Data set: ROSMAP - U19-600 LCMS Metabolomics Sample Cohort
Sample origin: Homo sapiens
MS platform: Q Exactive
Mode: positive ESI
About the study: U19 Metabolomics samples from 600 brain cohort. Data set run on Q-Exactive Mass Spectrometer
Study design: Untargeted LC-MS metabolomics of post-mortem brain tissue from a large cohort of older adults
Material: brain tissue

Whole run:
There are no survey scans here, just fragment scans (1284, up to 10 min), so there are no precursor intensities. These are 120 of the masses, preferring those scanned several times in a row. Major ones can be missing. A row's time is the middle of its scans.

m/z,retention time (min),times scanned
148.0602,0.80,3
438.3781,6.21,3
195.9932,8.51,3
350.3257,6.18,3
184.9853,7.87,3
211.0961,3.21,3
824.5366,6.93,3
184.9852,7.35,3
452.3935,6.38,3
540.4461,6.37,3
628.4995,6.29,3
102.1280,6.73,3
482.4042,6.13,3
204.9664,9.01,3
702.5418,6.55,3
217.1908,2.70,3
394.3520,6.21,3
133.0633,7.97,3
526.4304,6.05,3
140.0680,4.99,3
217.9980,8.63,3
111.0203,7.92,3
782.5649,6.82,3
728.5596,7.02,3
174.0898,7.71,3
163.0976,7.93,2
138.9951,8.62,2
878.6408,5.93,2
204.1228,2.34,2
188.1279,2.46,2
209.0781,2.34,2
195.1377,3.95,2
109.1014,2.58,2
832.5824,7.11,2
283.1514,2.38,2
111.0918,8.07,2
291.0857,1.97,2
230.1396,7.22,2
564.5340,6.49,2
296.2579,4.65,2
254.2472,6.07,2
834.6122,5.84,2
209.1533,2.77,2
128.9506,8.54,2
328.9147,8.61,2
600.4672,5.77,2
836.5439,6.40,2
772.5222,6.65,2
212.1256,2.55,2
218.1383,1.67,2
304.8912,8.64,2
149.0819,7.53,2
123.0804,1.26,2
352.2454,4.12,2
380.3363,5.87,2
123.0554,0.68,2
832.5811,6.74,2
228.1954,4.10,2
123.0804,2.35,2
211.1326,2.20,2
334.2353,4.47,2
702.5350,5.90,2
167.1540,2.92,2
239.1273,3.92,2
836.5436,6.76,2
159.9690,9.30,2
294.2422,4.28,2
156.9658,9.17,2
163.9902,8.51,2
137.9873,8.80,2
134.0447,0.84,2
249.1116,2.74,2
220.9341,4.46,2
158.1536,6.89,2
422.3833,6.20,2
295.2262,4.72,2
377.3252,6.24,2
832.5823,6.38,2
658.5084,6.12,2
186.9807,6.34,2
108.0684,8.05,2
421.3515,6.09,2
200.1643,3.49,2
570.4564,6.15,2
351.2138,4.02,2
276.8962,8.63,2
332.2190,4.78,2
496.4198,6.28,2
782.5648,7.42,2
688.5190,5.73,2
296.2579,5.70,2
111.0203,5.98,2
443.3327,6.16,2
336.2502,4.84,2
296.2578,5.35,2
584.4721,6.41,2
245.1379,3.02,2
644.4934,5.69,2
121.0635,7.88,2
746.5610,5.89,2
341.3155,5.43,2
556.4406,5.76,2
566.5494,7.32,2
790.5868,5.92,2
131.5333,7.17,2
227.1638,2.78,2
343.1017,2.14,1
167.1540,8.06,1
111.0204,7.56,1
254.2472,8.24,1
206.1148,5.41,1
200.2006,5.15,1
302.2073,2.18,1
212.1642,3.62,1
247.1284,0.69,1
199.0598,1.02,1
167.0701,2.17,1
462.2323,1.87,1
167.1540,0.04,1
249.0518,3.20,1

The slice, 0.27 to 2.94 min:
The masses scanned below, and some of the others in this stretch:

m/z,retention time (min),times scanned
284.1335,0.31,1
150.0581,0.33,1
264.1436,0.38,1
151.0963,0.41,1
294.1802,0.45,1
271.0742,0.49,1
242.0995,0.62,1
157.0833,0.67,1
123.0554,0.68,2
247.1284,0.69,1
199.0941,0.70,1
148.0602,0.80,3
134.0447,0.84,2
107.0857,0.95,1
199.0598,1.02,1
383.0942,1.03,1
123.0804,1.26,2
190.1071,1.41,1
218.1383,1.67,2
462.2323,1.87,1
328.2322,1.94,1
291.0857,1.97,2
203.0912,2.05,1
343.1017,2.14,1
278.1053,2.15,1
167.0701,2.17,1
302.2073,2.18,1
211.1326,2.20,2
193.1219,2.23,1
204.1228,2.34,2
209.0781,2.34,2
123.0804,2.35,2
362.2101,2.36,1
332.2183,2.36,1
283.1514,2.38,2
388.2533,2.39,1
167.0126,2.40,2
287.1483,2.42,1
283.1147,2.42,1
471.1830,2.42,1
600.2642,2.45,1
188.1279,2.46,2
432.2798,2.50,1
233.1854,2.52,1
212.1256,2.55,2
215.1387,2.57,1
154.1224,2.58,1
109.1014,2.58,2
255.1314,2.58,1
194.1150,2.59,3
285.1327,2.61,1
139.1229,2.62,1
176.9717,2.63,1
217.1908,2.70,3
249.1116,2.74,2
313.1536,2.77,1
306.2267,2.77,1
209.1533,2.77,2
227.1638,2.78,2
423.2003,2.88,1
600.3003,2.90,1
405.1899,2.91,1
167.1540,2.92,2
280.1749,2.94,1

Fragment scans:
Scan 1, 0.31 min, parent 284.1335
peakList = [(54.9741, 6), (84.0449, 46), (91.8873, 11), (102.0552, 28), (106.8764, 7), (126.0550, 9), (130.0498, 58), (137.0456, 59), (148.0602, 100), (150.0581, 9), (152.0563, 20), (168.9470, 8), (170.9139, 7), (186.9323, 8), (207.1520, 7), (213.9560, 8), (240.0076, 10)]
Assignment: Ion formula C10H22NO8+; adduct and structure open. This ion alone may not settle the call.
Fragment ions: 84.0449 C4H6NO+; 102.0552 C4H8NO2+ (C6H14O6 lost); 126.0550 C6H8NO2+; 130.0498 C5H8NO3+; 148.0602 C5H10NO4+ (C5H12O4 lost); 152.0563 C4H10NO5+ (C6H12O3 lost)

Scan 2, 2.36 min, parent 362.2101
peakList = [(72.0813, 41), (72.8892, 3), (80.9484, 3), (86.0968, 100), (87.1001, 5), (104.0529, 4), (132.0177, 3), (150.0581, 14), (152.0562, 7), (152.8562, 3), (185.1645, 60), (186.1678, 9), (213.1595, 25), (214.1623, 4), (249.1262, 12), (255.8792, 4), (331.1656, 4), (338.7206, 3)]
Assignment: Likely formula C16H31N3O4S ([M+H]+, ion C16H32N3O4S+). Class: Polypeptides.
Structure candidates for C16H31N3O4S [M+H]+, most likely first: Ile-Val-Met, CCC(C)C(N)C(=O)NC(C(=O)NC(CCSC)C(=O)O)C(C)C (19%); Leu-Val-Met, CSCCC(NC(=O)C(NC(=O)C(N)CC(C)C)C(C)C)C(=O)O (5%); Val-Ile-Met, CCC(C)C(NC(=O)C(N)C(C)C)C(=O)NC(CCSC)C(=O)O (4%); none of these (72%)
Fragment ions: 72.0813 C4H10N+; 86.0968 C5H12N+; 104.0529 C4H10NS+; 150.0581 C5H12NO2S+; 185.1645 C10H21N2O+ (C6H11NO3S lost); 213.1595 C11H21N2O2+ (C5H11NO2S lost); 249.1262 C10H21N2O3S+ (C6H11NO lost)

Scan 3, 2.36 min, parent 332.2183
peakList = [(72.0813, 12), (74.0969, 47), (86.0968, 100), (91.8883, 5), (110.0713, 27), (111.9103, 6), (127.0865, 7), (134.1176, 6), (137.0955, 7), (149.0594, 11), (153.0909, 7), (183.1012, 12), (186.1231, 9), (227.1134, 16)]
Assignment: Ion formula probably C15H30N3O5+.
Fragment ions: 72.0813 C4H10N+; 74.0969 C4H12N+; 86.0968 C5H12N+; 110.0713 C5H8N3+; 127.0865 C6H11N2O+; 134.1176 C6H16NO2+ (C9H14N2O3 lost); 137.0955 C9H13O+ (C6H17N3O4 lost); 149.0594 C9H9O2+; 153.0909 C9H13O2+ (C6H17N3O3 lost); 183.1012 C10H15O3+ (C5H15N3O2 lost); 186.1231 C8H16N3O2+ (C7H14O3 lost)

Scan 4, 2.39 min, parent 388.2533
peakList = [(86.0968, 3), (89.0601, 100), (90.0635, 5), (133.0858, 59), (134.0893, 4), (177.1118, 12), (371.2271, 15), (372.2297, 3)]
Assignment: Likely Octaethylene glycol, OCCOCCOCCOCCOCCOCCOCCOCCO (C16H34O9, [M+NH4]+). Class: Organooxygen compounds.
Structure candidates for C16H34O9 [M+NH4]+, most likely first: Octaethylene glycol, OCCOCCOCCOCCOCCOCCOCCOCCO (89%); none of these (11%)
Fragment ions: 89.0601 C4H9O2+ (*CCOCCO); 133.0858 C6H13O3+ (*CCOCCOCCO); 177.1118 C8H17O4+ (*CCOCCOCCOCCO); 371.2271 C16H35O9+ (NH3 lost)

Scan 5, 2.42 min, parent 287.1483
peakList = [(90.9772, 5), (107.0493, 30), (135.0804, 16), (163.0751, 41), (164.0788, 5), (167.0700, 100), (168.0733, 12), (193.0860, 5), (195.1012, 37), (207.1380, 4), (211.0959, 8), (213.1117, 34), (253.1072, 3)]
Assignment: Likely formula C14H22O6 ([M+H]+, ion C14H23O6+).
Structure candidates for C14H22O6 [M+H]+, most likely first: COc1cc(CCCO)cc(OC)c1OC(CO)CO (14%); none of these (86%)
Fragment ions: 107.0493 C7H7O+ (C7H16O5 lost); 135.0804 C9H11O+ (C5H12O5 lost); 167.0700 C9H11O3+ (C5H12O3 lost); 193.0860 C11H13O3+; 195.1012 C11H15O3+ (C3H8O3 lost); 207.1380 C13H19O2+ (CH4O4 lost); 211.0959 C11H15O4+ (C3H8O2 lost); 213.1117 C11H17O4+ (C3H6O2 lost)

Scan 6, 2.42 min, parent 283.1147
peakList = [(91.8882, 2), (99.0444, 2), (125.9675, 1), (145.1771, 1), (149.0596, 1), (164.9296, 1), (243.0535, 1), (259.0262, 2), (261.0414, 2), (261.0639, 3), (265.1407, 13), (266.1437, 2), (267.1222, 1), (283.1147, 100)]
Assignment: Ion formula C12H20NaO6+; adduct and structure open. This ion alone may not settle the call.

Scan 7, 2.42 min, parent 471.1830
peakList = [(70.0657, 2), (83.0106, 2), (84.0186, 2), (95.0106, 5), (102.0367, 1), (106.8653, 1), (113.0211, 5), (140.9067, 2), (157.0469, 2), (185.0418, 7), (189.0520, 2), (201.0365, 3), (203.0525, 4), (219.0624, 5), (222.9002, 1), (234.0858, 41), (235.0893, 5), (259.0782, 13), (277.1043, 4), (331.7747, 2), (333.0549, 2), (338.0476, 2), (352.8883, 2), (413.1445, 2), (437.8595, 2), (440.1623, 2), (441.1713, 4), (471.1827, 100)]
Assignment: Likely formula C20H32O11 ([M+Na]+, ion C20H32NaO11+). Class: Benzene and substituted derivatives.
Structure candidates for C20H32O11 [M+Na]+, most likely first: COc1cc(CCCO)cc(OC)c1OC(CO)COC1OC(CO)C(O)C(O)C1O (in silico) (19%); COc1cc(OC(CO)COC2OC(CO)C(O)C(O)C2O)c(OC)cc1CCCO (13%); none of these (68%)
Fragment ions: 83.0106 C2H4NaO2+; 95.0106 C3H4NaO2+; 113.0211 C3H6NaO3+; 157.0469 C5H10NaO4+; 185.0418 C6H10NaO5+; 189.0520 C9H10NaO3+; 201.0365 C6H10NaO6+; 203.0525 C6H12NaO6+; 219.0624 C10H12NaO4+; 234.0858 C11H15NaO4+•; 259.0782 C9H16NaO7+; 277.1043 C13H18NaO5+ (C7H14O6 lost); 471.1827 C20H32NaO11+ precursor

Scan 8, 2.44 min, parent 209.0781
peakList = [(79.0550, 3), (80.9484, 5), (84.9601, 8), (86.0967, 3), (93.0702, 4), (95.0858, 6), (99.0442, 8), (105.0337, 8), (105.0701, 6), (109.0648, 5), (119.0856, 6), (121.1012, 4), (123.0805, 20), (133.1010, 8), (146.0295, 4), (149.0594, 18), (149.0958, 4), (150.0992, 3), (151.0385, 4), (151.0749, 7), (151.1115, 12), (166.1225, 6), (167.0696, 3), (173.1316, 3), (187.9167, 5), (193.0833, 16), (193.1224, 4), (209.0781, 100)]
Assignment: Fragments with one fitting formula: 123.0805 C8H11O+, 109.0648 C7H9O+, 99.0442 C5H7O2+, 95.0858 C7H11+, 93.0702 C7H9+.

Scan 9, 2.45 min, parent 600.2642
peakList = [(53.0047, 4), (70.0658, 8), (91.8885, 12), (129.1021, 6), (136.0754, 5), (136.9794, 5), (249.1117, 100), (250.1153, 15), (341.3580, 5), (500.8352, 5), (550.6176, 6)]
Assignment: Fragments with one fitting formula: 136.0754 C8H10NO+, 129.1021 C6H13N2O+.

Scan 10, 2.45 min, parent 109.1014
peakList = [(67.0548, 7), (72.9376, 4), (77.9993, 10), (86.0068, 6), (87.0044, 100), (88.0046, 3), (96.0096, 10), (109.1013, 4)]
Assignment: Ion formula C8H13+; adduct and structure open. This scan alone may not settle the call. Some main peaks are unassigned, so the spectrum may be mixed.

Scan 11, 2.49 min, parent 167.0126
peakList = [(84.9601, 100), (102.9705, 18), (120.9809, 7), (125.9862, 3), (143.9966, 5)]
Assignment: Likely inorganic or metal-containing ion.

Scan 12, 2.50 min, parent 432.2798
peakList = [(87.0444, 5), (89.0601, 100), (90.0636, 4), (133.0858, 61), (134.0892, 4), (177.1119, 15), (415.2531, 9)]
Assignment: Likely Nonaethylene glycol, OCCOCCOCCOCCOCCOCCOCCOCCOCCO (C18H38O10, [M+NH4]+). Class: Organooxygen compounds.
Structure candidates for C18H38O10 [M+NH4]+, most likely first: Nonaethylene glycol, OCCOCCOCCOCCOCCOCCOCCOCCOCCO (88%); none of these (12%)
Fragment ions: 87.0444 C4H7O2+; 89.0601 C4H9O2+ (*CCOCCO); 133.0858 C6H13O3+ (*CCOCCOCCO); 177.1119 C8H17O4+ (*CCOCCOCCOCCO); 415.2531 C18H39O10+ (NH3 lost)

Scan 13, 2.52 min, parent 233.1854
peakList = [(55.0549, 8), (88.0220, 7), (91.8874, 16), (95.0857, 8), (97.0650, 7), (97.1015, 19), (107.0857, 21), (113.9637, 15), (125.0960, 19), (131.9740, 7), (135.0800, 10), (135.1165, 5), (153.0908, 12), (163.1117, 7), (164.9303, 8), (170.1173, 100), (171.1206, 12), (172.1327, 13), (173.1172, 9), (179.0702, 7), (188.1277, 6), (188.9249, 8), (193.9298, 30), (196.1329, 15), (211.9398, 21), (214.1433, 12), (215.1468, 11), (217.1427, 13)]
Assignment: Ion formula probably C11H25N2O3+. This ion alone may not settle the call.
Fragment ions: 55.0549 C4H7+ (C7H18N2O3 lost); 95.0857 C7H11+; 97.0650 C6H9O+; 97.1015 C7H13+ (C4H12N2O3 lost); 107.0857 C8H11+; 125.0960 C8H13O+; 135.1165 C10H15+; 170.1173 C9H16NO2+; 172.1327 C9H18NO2+ (C2H7NO lost); 173.1172 C9H17O3+ (C2H8N2 lost); 188.1277 C9H18NO3+ (C2H7N lost)

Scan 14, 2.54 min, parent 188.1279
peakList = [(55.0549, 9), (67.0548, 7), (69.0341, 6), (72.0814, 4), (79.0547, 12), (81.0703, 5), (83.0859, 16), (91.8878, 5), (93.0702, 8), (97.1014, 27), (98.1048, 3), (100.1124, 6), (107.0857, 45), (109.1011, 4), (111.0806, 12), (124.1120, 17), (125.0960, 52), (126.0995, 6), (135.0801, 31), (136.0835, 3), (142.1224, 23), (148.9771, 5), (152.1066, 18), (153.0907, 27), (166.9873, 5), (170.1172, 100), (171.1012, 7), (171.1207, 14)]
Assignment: [M+H]+ of C9H17NO3; best candidate, uncertain: 9-amino-9-oxononanoic acid, NC(=O)CCCCCCCC(=O)O. Class: Fatty Acyls.
Structure candidates for C9H17NO3 [M+H]+, most likely first: 9-amino-9-oxononanoic acid, NC(=O)CCCCCCCC(=O)O (52%); 8-amino-7-oxononanoic acid, CC(N)C(=O)CCCCCC(=O)O (7%); 8-amino-2-methyl-8-oxooctanoic acid, CC(CCCCCC(N)=O)C(=O)O (5%); none of these (36%)
Fragment ions: 55.0549 C4H7+ (C5H11NO3 lost); 67.0548 C5H7+ (C4H11NO3 lost); 69.0341 C4H5O+ (C5H13NO2 lost); 72.0814 C4H10N+ (C5H8O3 lost); 79.0547 C6H7+; 81.0703 C6H9+ (C3H9NO3 lost); 83.0859 C6H11+ (C3H7NO3 lost); 93.0702 C7H9+; 97.1014 C7H13+ (C2H5NO3 lost); 100.1124 C6H14N+ (C3H4O3 lost); 107.0857 C8H11+; 109.1011 C8H13+ (CH5NO3 lost); 111.0806 C7H11O+ (C2H7NO2 lost); 124.1120 C8H14N+ (CH2O2 + H2O lost); 125.0960 C8H13O+ (CH5NO2 lost); 135.0801 C9H11O+ (2 H2O + NH3 lost); 142.1224 C8H16NO+ (CH2O2 lost); 152.1066 C9H14NO+ (2 H2O lost); 153.0907 C9H13O2+ (H2O + NH3 lost); 170.1172 C9H16NO2+ (H2O lost); 171.1012 C9H15O3+ (NH3 lost)

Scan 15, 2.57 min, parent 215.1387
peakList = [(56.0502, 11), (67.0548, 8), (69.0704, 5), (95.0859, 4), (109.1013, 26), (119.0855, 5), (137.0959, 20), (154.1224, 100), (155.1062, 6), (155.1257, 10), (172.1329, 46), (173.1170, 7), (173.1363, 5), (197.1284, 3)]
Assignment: Likely Dethiobiotin, CC1NC(=O)NC1CCCCCC(=O)O (C10H18N2O3, [M+H]+).
Structure candidates for C10H18N2O3 [M+H]+, most likely first: Dethiobiotin, CC1NC(=O)NC1CCCCCC(=O)O (78%); none of these (22%)
Fragment ions: 56.0502 C3H6N+ (C7H13NO3 lost); 67.0548 C5H7+ (C5H12N2O3 lost); 69.0704 C5H9+ (C5H10N2O3 lost); 95.0859 C7H11+ (C3H8N2O3 lost); 109.1013 C8H13+ (C2H6N2O3 lost); 119.0855 C9H11+; 137.0959 C9H13O+ (CH6N2O2 lost); 154.1224 C9H16NO+ (CH3NO2 lost); 155.1062 C9H15O2+ (CH4N2O lost); 172.1329 C9H18NO2+ (HNCO lost); 173.1170 C9H17O3+ (CH2N2 lost)

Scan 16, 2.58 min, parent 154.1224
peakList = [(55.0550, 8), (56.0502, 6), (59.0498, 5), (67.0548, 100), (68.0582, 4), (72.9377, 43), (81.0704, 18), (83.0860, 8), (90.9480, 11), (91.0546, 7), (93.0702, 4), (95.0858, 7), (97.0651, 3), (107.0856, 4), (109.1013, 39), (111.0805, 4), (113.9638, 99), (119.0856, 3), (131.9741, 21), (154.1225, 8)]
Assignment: Ion formula C9H16NO+; adduct and structure open. Some main peaks are unassigned, so the spectrum may be mixed.

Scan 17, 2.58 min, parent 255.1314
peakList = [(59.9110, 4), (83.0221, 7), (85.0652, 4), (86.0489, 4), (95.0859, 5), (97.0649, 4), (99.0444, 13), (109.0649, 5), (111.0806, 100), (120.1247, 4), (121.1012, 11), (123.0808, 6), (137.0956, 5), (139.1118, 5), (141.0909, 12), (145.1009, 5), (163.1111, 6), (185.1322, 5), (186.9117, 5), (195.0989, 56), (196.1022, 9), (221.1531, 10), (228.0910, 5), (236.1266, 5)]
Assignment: Fragments with one fitting formula: 141.0909 C8H13O2+, 111.0806 C7H11O+, 99.0444 C5H7O2+.

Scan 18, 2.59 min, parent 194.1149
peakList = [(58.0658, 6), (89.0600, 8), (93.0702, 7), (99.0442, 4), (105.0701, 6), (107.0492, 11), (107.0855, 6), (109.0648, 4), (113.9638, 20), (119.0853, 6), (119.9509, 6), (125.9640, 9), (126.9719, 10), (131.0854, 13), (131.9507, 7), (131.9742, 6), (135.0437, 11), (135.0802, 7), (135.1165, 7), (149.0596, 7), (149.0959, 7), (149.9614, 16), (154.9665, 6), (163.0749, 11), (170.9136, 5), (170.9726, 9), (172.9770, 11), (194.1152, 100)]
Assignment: Likely inorganic or metal-containing ion. This scan alone may not settle the call.

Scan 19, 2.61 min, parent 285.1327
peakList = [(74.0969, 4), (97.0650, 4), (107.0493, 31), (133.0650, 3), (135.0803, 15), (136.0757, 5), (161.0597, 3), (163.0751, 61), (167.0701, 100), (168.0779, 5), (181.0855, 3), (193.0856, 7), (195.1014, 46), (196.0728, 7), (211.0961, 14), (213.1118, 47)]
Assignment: Likely formula C14H20O6 ([M+H]+, ion C14H21O6+).
Fragment ions: 107.0493 C7H7O+ (C7H14O5 lost); 135.0803 C9H11O+ (C5H10O5 lost); 163.0751 C10H11O2+ (C4H10O4 lost); 167.0701 C9H11O3+ (C5H10O3 lost); 193.0856 C11H13O3+ (C3H8O3 lost); 195.1014 C11H15O3+ (C3H6O3 lost); 211.0961 C11H15O4+ (C3H6O2 lost); 213.1118 C11H17O4+ (C3H4O2 lost)

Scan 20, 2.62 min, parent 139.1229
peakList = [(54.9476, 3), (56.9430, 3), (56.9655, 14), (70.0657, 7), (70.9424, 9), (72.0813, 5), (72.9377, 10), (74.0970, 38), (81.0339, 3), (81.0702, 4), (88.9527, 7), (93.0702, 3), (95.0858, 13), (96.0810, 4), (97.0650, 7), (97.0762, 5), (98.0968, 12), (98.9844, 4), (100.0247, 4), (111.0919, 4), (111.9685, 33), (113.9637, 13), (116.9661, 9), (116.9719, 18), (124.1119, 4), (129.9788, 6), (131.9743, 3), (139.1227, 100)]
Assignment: Ion formula probably C8H15N2+. This spectrum alone may not be enough to confirm it.

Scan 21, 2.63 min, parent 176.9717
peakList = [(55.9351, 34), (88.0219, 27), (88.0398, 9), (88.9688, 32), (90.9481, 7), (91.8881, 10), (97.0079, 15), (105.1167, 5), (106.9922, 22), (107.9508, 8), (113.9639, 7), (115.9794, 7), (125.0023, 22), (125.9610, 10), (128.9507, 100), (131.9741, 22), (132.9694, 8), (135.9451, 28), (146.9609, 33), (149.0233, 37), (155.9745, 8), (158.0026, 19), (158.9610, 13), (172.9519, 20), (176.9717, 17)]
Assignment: Likely inorganic or metal-containing ion.

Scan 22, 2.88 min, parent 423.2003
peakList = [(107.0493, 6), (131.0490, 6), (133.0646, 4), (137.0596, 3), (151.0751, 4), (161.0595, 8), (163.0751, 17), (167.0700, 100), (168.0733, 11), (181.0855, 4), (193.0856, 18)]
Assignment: [M+H]+ of C22H30O8; best candidate, uncertain: 5,5'-Dimethoxysecoisolariciresinol, COc1cc(CC(CO)C(CO)Cc2cc(OC)c(O)c(OC)c2)cc(OC)c1O. Class: Dibenzylbutane lignans.
Structure candidates for C22H30O8 [M+H]+, most likely first: 5,5'-Dimethoxysecoisolariciresinol, COc1cc(CC(CO)C(CO)Cc2cc(OC)c(O)c(OC)c2)cc(OC)c1O (56%); COc1cc(CC(O)C(O)CC(O)CCc2cc(OC)c(O)c(OC)c2)ccc1O (4%); none of these (40%)
Fragment ions: 107.0493 C7H7O+; 131.0490 C9H7O+; 133.0646 C9H9O+; 161.0595 C10H9O2+; 163.0751 C10H11O2+; 167.0700 C9H11O3+; 181.0855 C10H13O3+; 193.0856 C11H13O3+

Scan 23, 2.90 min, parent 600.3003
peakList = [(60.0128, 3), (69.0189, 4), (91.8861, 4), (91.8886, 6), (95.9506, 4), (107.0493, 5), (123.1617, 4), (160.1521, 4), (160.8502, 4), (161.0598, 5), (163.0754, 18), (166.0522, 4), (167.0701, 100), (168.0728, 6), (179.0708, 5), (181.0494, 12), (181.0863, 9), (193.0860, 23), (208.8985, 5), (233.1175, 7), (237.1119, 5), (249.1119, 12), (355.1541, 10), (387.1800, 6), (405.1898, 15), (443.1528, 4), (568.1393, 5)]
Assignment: Likely formula C29H42O12 ([M+NH4]+, ion C29H46NO12+).
Fragment ions: 107.0493 C7H7O+; 161.0598 C10H9O2+; 163.0754 C10H11O2+; 167.0701 C9H11O3+; 179.0708 C10H11O3+; 181.0494 C9H9O4+; 181.0863 C10H13O3+; 193.0860 C11H13O3+; 233.1175 C14H17O3+; 237.1119 C13H17O4+; 249.1119 C14H17O4+

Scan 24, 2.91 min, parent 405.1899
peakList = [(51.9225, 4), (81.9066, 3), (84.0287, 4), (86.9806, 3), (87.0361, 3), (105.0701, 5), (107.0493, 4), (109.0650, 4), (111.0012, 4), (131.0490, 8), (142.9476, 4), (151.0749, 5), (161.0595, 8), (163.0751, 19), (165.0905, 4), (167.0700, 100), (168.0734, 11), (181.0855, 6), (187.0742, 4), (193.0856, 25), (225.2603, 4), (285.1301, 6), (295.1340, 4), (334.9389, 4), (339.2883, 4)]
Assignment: Appears at about the same time as scan 22, and the two masses fit one molecule, C22H30O8, as [M+H]+ there and [M+H-H2O]+ here. The ion is then C22H29O7+.
Fragment ions: 105.0701 C8H9+; 131.0490 C9H7O+; 151.0749 C9H11O2+; 161.0595 C10H9O2+; 163.0751 C10H11O2+; 167.0700 C9H11O3+; 181.0855 C10H13O3+; 193.0856 C11H13O3+

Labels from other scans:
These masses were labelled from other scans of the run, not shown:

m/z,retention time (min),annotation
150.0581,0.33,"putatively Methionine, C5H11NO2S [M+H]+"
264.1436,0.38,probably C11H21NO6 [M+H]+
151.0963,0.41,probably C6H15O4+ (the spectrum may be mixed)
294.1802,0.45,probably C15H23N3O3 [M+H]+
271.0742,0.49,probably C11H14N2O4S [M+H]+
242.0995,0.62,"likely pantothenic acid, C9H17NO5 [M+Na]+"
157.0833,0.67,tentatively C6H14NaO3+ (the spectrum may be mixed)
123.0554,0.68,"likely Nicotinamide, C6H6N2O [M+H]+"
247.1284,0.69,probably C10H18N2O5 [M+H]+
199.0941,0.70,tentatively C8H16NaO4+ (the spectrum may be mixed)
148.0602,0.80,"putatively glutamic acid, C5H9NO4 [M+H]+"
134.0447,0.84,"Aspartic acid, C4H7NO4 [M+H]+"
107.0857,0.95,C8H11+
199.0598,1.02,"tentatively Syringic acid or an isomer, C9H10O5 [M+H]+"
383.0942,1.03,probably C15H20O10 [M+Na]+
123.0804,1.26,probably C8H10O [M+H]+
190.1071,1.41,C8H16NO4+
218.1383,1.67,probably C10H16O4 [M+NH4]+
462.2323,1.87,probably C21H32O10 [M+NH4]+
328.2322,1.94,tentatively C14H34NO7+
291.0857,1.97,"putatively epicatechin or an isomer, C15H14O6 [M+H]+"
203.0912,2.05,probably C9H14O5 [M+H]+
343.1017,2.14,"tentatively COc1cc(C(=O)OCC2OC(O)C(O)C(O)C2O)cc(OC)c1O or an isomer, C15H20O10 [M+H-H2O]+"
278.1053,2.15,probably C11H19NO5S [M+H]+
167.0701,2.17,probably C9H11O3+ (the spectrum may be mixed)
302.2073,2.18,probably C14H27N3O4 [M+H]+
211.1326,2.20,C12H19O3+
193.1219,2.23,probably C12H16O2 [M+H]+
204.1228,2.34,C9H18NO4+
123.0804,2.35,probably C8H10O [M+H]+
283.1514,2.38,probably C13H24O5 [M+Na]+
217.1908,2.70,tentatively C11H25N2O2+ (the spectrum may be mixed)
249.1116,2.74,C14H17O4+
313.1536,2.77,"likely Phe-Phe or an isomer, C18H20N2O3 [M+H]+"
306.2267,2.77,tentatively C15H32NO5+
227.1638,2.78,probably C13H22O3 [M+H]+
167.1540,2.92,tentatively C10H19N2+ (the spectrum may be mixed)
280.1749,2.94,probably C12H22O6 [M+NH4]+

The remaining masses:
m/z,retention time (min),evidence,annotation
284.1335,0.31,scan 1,probably C10H22NO8+
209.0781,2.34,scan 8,no label
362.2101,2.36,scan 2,probably C16H31N3O4S [M+H]+
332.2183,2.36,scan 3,tentatively C15H30N3O5+
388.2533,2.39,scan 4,"likely Octaethylene glycol, C16H34O9 [M+NH4]+, usually a lab contaminant"
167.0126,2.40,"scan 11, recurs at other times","probably an inorganic or metal-containing ion (perhaps background, or a peak's tail)"
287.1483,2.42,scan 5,probably C14H22O6 [M+H]+
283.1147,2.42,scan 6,probably C12H20NaO6+
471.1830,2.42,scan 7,probably C20H32O11 [M+Na]+
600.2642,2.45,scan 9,no label
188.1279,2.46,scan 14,"tentatively 9-amino-9-oxononanoic acid, C9H17NO3 [M+H]+"
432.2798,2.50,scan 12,"likely Nonaethylene glycol, C18H38O10 [M+NH4]+, usually a lab contaminant"
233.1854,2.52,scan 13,tentatively C11H25N2O3+
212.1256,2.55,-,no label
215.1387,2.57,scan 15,"likely Dethiobiotin, C10H18N2O3 [M+H]+"
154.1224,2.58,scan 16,probably C9H16NO+ (the spectrum may be mixed)
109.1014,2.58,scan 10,probably C8H13+ (the spectrum may be mixed)
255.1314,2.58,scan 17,no label
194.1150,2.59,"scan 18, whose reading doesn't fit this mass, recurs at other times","no label (perhaps background, or a peak's tail)"
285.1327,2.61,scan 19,probably C14H20O6 [M+H]+
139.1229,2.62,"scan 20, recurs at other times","tentatively C8H15N2+ (perhaps background, or a peak's tail)"
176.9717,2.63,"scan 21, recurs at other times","probably an inorganic or metal-containing ion (perhaps background, or a peak's tail)"
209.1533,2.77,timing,probably [M+H-H2O]+ of the molecule that gives 227.1638 (C13H22O3)
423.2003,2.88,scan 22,"tentatively 5,5'-Dimethoxysecoisolariciresinol, C22H30O8 [M+H]+"
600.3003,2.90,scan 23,probably C29H42O12 [M+NH4]+
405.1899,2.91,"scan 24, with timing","probably [M+H-H2O]+ of the molecule that gives 423.2003 (tentatively 5,5'-Dimethoxysecoisolariciresinol)"

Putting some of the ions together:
- At 2.78 min, 2 masses probably come from one molecule, C13H22O3: 227.1638 [M+H]+ and 209.1533 [M+H-H2O]+.
- At 2.88 min, 2 masses probably come from one molecule, tentatively 5,5'-Dimethoxysecoisolariciresinol (C22H30O8): 423.2003 [M+H]+ and 405.1899 [M+H-H2O]+.